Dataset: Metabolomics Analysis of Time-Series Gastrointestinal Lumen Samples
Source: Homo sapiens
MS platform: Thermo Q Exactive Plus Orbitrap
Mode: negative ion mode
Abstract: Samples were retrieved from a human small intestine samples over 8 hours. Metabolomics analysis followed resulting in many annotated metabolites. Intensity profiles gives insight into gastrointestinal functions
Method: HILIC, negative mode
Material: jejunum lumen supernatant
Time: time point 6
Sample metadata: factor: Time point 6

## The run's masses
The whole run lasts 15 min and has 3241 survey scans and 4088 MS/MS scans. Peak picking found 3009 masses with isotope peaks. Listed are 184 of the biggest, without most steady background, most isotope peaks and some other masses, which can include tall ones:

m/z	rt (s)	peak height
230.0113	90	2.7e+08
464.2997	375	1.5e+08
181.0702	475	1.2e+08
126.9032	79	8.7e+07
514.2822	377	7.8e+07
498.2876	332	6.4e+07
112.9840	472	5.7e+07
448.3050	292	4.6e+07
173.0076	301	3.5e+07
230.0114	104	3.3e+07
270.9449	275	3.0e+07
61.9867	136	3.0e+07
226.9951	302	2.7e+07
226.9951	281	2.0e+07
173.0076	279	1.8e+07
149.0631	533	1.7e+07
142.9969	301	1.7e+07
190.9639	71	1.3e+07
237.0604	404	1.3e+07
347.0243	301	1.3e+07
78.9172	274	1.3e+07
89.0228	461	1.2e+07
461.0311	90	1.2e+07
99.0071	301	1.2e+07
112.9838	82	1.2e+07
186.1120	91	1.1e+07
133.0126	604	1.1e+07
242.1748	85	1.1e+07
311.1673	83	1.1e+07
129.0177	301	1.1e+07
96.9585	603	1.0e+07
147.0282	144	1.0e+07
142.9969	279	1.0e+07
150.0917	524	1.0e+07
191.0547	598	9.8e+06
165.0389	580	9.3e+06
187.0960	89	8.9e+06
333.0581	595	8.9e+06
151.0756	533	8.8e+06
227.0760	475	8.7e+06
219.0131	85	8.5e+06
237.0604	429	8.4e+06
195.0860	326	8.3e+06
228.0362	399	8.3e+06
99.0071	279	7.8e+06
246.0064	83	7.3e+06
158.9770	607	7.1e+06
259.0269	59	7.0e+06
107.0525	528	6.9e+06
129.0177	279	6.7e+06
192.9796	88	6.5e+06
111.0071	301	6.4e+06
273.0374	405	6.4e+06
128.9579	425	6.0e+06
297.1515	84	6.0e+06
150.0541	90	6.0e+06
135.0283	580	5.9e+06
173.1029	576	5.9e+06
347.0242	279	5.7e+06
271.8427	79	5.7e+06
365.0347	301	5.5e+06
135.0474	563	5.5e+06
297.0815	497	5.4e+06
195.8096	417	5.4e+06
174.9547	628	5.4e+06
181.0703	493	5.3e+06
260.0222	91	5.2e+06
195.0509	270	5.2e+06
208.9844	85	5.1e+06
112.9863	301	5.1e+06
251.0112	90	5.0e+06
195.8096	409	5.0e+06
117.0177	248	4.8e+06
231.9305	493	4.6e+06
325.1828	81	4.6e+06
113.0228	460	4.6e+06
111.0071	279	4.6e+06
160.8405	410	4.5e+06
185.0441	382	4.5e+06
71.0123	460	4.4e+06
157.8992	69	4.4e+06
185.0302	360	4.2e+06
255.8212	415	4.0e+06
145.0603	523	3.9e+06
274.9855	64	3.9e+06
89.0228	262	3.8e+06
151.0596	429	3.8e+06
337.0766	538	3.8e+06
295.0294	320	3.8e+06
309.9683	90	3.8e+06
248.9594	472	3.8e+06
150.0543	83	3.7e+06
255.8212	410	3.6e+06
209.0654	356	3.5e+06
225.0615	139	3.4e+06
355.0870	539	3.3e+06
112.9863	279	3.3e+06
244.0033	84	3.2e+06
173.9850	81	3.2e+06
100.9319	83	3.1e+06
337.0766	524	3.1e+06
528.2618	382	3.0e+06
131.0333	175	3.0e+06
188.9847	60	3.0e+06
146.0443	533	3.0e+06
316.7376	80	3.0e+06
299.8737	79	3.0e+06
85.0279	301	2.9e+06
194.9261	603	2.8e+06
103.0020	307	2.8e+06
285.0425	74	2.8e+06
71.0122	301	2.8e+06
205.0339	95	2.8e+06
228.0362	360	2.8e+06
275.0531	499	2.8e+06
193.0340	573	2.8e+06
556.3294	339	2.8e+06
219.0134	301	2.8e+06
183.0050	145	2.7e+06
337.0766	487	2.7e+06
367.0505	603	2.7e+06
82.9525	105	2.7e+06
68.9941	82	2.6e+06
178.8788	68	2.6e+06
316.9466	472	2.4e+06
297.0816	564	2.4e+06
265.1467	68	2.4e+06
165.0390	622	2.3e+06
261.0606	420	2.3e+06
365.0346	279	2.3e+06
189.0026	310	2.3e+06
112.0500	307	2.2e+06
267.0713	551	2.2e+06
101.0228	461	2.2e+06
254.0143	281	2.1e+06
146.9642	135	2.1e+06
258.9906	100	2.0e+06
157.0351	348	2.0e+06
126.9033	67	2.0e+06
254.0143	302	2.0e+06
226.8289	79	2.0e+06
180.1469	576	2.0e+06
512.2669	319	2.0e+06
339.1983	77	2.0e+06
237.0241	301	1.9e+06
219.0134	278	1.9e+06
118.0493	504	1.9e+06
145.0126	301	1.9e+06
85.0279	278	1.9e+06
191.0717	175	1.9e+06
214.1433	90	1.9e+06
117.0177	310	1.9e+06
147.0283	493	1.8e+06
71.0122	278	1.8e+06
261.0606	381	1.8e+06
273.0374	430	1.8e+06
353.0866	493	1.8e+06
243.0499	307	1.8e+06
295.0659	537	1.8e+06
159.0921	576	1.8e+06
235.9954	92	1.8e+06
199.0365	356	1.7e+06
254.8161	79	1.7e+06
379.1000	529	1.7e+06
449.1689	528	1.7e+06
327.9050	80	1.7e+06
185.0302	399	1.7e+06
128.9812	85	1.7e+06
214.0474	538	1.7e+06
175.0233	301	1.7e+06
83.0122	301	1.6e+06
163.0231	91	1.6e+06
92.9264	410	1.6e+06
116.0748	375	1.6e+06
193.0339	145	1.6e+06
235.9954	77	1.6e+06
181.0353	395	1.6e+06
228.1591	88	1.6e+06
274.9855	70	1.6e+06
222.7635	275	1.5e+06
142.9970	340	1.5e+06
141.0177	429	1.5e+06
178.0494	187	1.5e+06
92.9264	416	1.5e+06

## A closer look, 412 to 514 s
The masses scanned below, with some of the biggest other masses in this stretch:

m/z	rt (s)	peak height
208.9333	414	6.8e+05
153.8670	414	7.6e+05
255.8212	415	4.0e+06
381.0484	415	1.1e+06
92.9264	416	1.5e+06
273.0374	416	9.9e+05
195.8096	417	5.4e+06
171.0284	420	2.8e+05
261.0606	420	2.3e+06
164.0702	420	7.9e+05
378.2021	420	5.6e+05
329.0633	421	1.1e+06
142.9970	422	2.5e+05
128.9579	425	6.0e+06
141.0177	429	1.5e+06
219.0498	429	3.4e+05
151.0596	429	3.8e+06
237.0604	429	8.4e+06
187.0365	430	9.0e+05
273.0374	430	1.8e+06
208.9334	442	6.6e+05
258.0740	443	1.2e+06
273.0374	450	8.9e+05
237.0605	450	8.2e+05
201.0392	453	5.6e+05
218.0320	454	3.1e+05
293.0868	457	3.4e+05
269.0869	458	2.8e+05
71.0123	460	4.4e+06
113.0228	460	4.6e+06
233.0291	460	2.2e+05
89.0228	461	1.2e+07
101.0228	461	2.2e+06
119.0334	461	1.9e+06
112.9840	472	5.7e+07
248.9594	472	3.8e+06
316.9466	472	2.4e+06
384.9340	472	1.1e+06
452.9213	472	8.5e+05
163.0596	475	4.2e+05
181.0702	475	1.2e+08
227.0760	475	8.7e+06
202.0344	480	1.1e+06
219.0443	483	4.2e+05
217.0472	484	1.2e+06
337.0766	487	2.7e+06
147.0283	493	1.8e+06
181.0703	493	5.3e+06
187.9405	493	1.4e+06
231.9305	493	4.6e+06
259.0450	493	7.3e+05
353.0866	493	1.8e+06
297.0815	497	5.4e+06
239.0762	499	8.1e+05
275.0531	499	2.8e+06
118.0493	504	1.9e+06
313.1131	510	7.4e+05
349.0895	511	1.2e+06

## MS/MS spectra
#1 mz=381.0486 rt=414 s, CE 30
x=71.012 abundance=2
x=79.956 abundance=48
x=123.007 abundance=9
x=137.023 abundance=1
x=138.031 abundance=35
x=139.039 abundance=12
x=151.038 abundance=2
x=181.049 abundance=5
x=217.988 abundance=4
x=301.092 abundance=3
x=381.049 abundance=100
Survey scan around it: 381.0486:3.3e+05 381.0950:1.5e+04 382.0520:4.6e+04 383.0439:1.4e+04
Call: Ion C13H17O11S-, likely [M-H]- of C13H18O11S; structure open. Likely class: Organic sulfuric acids and derivatives.
Ranked candidates for C13H18O11S [M-H]-: 13% COc1cc(OC2OC(CO)C(O)C(O)C2O)ccc1OS(=O)(=O)O (in silico); 87% none of these
Peak formulas, by exact mass: 139.039: C7H7O3-; 181.049: C9H9O4-; 301.092: C13H17O8- (loss of SO3); 381.049: C13H17O11S- (precursor)

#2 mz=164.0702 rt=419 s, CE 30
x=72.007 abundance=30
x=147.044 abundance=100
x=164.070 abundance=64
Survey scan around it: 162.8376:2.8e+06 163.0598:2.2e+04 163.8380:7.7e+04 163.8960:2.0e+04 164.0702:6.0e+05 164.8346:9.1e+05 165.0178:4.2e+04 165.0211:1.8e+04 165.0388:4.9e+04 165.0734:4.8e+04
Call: Ion C9H10NO2-, likely [M-H]- of C9H11NO2; structure open.
Ranked candidates for C9H11NO2 [M-H]-: 15% Phenylalanine, NC(Cc1ccccc1)C(=O)O; 85% none of these
Peak formulas, by exact mass: 72.007: C2H2NO2- (loss of C7H8); 147.044: C9H7O2- (loss of NH3); 164.070: C9H10NO2- (precursor)

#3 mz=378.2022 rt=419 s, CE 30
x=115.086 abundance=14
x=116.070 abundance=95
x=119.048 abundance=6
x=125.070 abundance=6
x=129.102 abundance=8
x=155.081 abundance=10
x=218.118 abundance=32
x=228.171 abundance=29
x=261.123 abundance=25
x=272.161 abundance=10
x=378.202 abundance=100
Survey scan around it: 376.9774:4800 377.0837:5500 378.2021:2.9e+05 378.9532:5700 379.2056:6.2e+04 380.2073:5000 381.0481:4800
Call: The ion is C19H28N3O5-.
Peak formulas, by exact mass: 115.086: C5H11N2O-; 116.070: C5H10NO2-; 119.048: C8H7O-; 125.070: C6H9N2O-; 129.102: C6H13N2O-; 155.081: C7H11N2O2-; 218.118: C13H16NO2-; 261.123: C14H17N2O3-; 378.202: C19H28N3O5- (precursor)

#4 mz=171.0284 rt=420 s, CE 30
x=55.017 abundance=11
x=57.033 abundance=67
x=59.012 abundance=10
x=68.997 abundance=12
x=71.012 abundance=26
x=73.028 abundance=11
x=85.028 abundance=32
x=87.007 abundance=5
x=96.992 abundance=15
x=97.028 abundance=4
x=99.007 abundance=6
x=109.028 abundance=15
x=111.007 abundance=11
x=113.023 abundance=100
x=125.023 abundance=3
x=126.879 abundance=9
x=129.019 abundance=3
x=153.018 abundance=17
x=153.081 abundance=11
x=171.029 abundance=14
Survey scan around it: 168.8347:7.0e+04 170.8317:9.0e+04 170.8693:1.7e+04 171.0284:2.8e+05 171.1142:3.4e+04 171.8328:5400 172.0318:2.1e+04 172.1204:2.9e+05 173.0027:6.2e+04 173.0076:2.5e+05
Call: The ion is C7H7O5-.
Peak formulas, by exact mass: 55.017: C3H3O-; 57.033: C3H5O-; 59.012: C2H3O2-; 68.997: C3HO2-; 71.012: C3H3O2-; 73.028: C3H5O2- (loss of C4H2O3); 85.028: C4H5O2- (loss of C3H2O3); 87.007: C3H3O3- (loss of C4H4O2); 96.992: C4HO3- (loss of C3H6O2); 99.007: C4H3O3- (loss of C3H4O2); 109.028: C6H5O2- (loss of CH2O3); 111.007: C5H3O3- (loss of C2H4O2); 113.023: C5H5O3- (loss of C2H2O2); 153.018: C7H5O4- (loss of H2O); 171.029: C7H7O5- (precursor)

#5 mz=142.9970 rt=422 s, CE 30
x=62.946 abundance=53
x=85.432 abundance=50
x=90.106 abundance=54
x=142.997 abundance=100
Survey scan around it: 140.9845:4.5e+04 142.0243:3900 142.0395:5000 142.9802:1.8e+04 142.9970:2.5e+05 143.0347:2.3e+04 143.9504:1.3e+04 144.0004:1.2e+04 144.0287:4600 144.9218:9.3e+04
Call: Best ion formula, uncertain: C5H3O5-. A better scan would help confirm this. Much of the strong signal is not assigned to this ion.

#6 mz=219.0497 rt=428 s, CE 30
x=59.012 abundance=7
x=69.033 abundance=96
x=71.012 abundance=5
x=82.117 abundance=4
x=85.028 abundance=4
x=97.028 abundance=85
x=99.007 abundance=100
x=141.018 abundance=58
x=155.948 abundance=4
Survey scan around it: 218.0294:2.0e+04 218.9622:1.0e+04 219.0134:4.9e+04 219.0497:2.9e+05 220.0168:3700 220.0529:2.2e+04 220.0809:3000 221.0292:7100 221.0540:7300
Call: The ion is C8H11O7-.
Peak formulas, by exact mass: 59.012: C2H3O2-; 69.033: C4H5O-; 71.012: C3H3O2-; 97.028: C5H5O2-; 99.007: C4H3O3-; 141.018: C6H5O4- (loss of C2H6O3)

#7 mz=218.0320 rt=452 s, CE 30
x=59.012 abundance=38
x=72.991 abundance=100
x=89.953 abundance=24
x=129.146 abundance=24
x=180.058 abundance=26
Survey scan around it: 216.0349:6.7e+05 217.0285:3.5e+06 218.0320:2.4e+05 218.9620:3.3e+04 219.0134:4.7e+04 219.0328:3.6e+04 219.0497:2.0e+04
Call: Fragments with one fitting formula: 72.991 C2HO3-, 59.012 C2H3O2-. Ranked ion formulas (unconfirmed): C6H9N3O4P-, score 0.35. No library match.

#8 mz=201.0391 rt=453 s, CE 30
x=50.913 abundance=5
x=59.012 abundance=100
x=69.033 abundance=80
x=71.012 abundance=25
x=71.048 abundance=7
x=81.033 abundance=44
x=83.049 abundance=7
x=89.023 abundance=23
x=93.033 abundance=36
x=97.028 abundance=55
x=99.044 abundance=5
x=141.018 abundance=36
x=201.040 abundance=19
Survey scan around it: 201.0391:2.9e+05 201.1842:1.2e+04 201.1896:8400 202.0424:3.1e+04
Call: Best ion formula, uncertain: C8H9O6-.
Peak formulas, by exact mass: 59.012: C2H3O2-; 69.033: C4H5O-; 71.012: C3H3O2-; 71.048: C4H7O-; 81.033: C5H5O-; 83.049: C5H7O-; 89.023: C3H5O3-; 93.033: C6H5O-; 97.028: C5H5O2-; 99.044: C5H7O2-; 141.018: C6H5O4- (loss of C2H4O2); 201.040: C8H9O6- (precursor)

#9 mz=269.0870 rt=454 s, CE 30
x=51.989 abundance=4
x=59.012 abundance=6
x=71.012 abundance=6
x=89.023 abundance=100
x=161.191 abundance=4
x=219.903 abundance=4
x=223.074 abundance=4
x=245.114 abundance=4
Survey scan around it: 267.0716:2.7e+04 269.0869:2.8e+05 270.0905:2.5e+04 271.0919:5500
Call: The ion is C9H17O9-.
Peak formulas, by exact mass: 59.012: C2H3O2-; 71.012: C3H3O2-; 89.023: C3H5O3-

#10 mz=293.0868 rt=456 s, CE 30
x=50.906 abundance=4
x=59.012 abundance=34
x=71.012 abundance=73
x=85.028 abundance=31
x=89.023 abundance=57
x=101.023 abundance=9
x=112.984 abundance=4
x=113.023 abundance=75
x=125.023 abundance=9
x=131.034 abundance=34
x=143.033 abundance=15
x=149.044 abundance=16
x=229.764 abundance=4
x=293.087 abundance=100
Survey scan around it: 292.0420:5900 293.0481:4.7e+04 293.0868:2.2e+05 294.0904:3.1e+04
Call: The ion is C11H17O9-.
Peak formulas, by exact mass: 59.012: C2H3O2-; 71.012: C3H3O2-; 85.028: C4H5O2-; 89.023: C3H5O3-; 101.023: C4H5O3-; 113.023: C5H5O3-; 125.023: C6H5O3-; 131.034: C5H7O4-; 143.033: C6H7O4-; 149.044: C5H9O5-; 293.087: C11H17O9- (precursor)

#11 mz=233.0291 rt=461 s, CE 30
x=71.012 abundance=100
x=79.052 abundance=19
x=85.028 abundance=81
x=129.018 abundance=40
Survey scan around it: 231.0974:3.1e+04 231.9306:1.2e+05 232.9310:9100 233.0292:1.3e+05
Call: Best ion formula, uncertain: C8H9O8-.
Ranked candidates for C8H10O8 [M-H]-: 26% Citric acid acetate, CC(=O)OC(CC(=O)O)(CC(=O)O)C(=O)O; 74% none of these
Peak formulas, by exact mass: 71.012: C3H3O2-; 85.028: C4H5O2-; 129.018: C5H5O4-

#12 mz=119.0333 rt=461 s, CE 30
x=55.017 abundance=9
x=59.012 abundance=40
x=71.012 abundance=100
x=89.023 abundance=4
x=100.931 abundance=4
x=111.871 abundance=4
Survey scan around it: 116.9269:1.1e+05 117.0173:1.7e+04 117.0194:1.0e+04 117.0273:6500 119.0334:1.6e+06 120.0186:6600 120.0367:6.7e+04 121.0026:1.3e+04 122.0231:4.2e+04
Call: The ion is C4H7O4-.
Peak formulas, by exact mass: 55.017: C3H3O- (loss of CH2O2 + H2O); 59.012: C2H3O2- (loss of C2H4O2); 71.012: C3H3O2- (loss of CH4O2)

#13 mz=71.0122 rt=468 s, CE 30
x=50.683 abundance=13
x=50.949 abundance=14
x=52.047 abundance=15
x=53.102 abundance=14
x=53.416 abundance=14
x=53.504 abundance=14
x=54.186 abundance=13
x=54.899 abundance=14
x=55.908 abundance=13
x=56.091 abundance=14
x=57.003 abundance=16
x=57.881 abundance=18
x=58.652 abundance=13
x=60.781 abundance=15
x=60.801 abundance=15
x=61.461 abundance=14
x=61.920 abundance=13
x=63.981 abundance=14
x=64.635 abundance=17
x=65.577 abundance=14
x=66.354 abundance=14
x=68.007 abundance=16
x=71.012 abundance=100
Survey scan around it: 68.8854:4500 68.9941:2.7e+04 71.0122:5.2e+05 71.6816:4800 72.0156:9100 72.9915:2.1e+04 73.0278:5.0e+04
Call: Likely inorganic or metal-containing ion.

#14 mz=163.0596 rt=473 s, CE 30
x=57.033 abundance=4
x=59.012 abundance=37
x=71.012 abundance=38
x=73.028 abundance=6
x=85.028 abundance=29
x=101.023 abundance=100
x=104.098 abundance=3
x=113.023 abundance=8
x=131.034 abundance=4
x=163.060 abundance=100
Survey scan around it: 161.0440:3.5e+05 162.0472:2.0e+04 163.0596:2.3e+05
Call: The ion is C6H11O5-.
Peak formulas, by exact mass: 59.012: C2H3O2-; 71.012: C3H3O2- (loss of C3H8O3); 73.028: C3H5O2- (loss of C3H6O3); 85.028: C4H5O2- (loss of C2H6O3); 101.023: C4H5O3- (loss of C2H6O2); 113.023: C5H5O3-; 131.034: C5H7O4- (loss of CH4O); 163.060: C6H11O5- (precursor)

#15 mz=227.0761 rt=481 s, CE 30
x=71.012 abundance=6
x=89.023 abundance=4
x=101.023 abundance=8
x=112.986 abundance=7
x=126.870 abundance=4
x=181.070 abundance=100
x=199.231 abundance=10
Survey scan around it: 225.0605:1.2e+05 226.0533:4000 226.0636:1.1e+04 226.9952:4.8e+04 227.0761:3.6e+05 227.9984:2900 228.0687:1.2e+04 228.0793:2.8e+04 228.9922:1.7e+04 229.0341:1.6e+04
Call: The ion is C7H15O8-.
Peak formulas, by exact mass: 71.012: C3H3O2-; 89.023: C3H5O3-; 101.023: C4H5O3-; 112.986: C4HO4-; 181.070: C6H13O6- (loss of CH2O2)

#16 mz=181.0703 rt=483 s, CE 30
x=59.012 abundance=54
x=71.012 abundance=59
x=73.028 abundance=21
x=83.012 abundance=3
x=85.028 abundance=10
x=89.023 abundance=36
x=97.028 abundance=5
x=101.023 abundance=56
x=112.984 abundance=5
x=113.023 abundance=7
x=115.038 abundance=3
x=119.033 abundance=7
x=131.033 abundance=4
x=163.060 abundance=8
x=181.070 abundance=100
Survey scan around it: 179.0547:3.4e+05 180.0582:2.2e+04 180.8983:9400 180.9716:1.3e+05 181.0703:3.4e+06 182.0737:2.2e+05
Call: Comes out with scan 15, and together they fit one molecule, C6H14O6, as [M+HCOO]- there and [M-H]- here. Tentative: Mannitol (C6H14O6, [M-H]-), C(O)(CO)C(O)C(O)C(O)CO, or a close isomer.
Peak formulas, by exact mass: 59.012: C2H3O2-; 71.012: C3H3O2-; 73.028: C3H5O2-; 83.012: C4H3O2-; 85.028: C4H5O2-; 89.023: C3H5O3- (loss of C3H8O3); 97.028: C5H5O2-; 101.023: C4H5O3-; 113.023: C5H5O3-; 115.038: C5H7O3-; 119.033: C4H7O4- (loss of C2H6O2); 131.033: C5H7O4-; 163.060: C6H11O5- (loss of H2O); 181.070: C6H13O6- (precursor)

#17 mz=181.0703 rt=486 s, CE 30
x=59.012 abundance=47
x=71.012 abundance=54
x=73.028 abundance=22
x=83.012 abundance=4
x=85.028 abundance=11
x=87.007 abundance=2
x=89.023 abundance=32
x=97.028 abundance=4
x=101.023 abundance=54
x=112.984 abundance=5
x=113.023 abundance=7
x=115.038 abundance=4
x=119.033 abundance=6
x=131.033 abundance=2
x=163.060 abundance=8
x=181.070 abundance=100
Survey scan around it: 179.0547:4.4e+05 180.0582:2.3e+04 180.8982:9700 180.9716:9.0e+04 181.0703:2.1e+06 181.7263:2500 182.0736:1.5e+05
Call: Appears at about the same time as scan 15, and together they fit one molecule, C6H14O6, as [M+HCOO]- there and [M-H]- here. [M-H]- of C6H14O6. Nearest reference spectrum Mannitol, OCC(O)C(O)C(O)C(O)CO; the fit is partial, so an isomer is as likely. Class: Organic oxygen compounds / Organooxygen compounds.
Peak formulas, by exact mass: 59.012: C2H3O2-; 71.012: C3H3O2-; 73.028: C3H5O2-; 83.012: C4H3O2-; 85.028: C4H5O2-; 87.007: C3H3O3-; 89.023: C3H5O3- (loss of C3H8O3); 97.028: C5H5O2-; 101.023: C4H5O3-; 113.023: C5H5O3-; 115.038: C5H7O3-; 119.033: C4H7O4- (loss of C2H6O2); 131.033: C5H7O4-; 163.060: C6H11O5- (loss of H2O); 181.070: C6H13O6- (precursor)

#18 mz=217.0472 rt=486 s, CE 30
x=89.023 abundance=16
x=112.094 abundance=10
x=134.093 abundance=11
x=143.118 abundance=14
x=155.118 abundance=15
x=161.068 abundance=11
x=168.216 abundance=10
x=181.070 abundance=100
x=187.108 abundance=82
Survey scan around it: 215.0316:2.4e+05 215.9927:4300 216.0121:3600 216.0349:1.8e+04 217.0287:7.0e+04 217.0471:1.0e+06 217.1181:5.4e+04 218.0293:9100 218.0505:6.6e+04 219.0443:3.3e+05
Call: The ion is C6H14ClO6-.

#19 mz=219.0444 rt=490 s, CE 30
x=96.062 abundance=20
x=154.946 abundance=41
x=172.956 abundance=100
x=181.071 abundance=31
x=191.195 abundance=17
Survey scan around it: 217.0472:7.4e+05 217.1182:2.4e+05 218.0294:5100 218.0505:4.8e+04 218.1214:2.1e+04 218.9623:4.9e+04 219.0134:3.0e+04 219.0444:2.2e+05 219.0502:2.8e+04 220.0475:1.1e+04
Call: Best ion formula, uncertain: C6H14ClO6-. What was isolated is the M+2 isotope of that ion.

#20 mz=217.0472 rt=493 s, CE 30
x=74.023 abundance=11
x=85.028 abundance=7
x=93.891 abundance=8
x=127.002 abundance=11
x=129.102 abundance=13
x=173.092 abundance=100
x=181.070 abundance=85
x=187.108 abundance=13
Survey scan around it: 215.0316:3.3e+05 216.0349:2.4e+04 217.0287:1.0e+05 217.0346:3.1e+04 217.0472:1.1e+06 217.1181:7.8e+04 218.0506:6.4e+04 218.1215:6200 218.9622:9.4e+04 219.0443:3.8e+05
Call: Best ion formula, uncertain: C6H14ClO6-. Much of the strong signal is not assigned to this ion.

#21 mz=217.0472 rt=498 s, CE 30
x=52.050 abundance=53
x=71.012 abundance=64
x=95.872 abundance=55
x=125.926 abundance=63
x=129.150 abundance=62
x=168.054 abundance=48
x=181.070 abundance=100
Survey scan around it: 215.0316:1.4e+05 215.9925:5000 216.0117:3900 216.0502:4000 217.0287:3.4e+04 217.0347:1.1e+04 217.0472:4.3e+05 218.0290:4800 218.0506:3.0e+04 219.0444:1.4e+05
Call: [M+Cl]- of C6H14O6; a weak lead is Mannitol, OCC(O)C(O)C(O)C(O)CO or something close to it. Much of the strong signal is not assigned to this ion.

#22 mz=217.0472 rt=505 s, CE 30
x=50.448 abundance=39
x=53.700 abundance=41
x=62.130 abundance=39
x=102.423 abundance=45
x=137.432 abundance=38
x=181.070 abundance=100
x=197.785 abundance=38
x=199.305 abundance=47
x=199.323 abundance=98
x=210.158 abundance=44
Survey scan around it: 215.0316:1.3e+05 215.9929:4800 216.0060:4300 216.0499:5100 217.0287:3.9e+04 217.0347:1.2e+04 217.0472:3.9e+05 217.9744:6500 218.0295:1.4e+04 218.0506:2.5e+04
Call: Best ion formula, uncertain: C6H14ClO6-. Much of the strong signal is not assigned to this ion.

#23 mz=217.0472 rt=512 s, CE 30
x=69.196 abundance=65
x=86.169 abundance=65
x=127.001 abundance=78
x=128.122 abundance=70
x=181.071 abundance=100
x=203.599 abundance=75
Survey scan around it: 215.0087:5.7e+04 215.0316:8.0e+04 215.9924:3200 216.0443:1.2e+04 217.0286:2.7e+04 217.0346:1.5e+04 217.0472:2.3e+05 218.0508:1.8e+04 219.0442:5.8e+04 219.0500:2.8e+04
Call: The ion is C6H14ClO6-. Another ion of the same compound would help confirm this. Much of the strong signal is not assigned to this ion.

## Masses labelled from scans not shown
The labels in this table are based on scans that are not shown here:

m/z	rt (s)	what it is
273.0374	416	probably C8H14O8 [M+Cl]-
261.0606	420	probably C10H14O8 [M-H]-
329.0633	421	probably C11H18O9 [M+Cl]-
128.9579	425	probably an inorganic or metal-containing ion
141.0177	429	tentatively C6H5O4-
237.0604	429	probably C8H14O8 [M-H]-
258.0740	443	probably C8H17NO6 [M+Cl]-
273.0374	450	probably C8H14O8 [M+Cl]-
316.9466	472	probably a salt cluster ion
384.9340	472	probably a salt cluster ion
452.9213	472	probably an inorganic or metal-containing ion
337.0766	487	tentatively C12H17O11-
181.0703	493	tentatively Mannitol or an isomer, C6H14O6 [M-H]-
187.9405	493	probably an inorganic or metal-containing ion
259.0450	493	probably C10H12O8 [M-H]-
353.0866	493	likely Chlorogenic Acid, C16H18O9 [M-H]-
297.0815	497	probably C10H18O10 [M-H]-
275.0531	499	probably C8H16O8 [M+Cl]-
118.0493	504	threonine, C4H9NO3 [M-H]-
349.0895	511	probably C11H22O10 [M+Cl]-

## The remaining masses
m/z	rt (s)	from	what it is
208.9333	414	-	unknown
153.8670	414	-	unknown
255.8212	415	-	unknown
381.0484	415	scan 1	probably C13H18O11S [M-H]-
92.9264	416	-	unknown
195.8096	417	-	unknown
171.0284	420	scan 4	C7H7O5-
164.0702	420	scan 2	probably C9H11NO2 [M-H]-
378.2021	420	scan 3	C19H28N3O5-
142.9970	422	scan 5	tentatively C5H3O5- (the spectrum may be mixed)
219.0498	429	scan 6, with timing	probably [M-H-H2O]- of the molecule that gives 237.0604 (C8H14O8)
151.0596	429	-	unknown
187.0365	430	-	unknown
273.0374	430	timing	probably [M+Cl]- of the molecule that gives 237.0604 (C8H14O8)
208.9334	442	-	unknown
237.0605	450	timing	probably [M-H]- of the molecule that gives 273.0374 (C8H14O8)
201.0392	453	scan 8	tentatively C8H9O6-
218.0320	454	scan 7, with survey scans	probably an isotope peak of 215.0315
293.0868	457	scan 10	C11H17O9-
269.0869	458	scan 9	C9H17O9-
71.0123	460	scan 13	probably an inorganic or metal-containing ion
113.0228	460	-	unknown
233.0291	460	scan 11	tentatively C8H9O8-
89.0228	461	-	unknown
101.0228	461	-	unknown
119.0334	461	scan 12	C4H7O4-
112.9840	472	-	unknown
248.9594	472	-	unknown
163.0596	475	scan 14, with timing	probably [M-H-H2O]- of the molecule that gives 181.0702 (tentatively Mannitol or an isomer)
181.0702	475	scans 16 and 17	tentatively Mannitol or an isomer, C6H14O6 [M-H]-
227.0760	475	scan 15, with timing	probably [M+HCOO]- of the molecule that gives 181.0702 (tentatively Mannitol or an isomer)
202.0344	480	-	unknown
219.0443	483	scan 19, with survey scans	probably an isotope peak of 217.0472
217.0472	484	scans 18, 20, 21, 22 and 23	tentatively Mannitol or an isomer, C6H14O6 [M+Cl]- (the spectrum may be mixed)
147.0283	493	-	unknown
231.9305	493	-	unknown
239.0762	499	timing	probably [M-H]- of the molecule that gives 275.0531 (C8H16O8)
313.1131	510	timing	probably [M-H]- of the molecule that gives 349.0895 (C11H22O10)

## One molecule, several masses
- At 429 s, 3 masses probably come from one molecule, C8H14O8: 237.0604 [M-H]-, 273.0374 [M+Cl]- and 219.0498 [M-H-H2O]-.
- At 450 s, 2 masses probably come from one molecule, C8H14O8: 273.0374 [M+Cl]- and 237.0605 [M-H]-.
- At 475 s, 3 masses probably come from one molecule, tentatively Mannitol or an isomer (C6H14O6): 181.0702 [M-H]-, 227.0760 [M+HCOO]- and 163.0596 [M-H-H2O]-.
- At 499 s, 2 masses probably come from one molecule, C8H16O8: 275.0531 [M+Cl]- and 239.0762 [M-H]-.
- At 511 s, 2 masses probably come from one molecule, C11H22O10: 349.0895 [M+Cl]- and 313.1131 [M-H]-.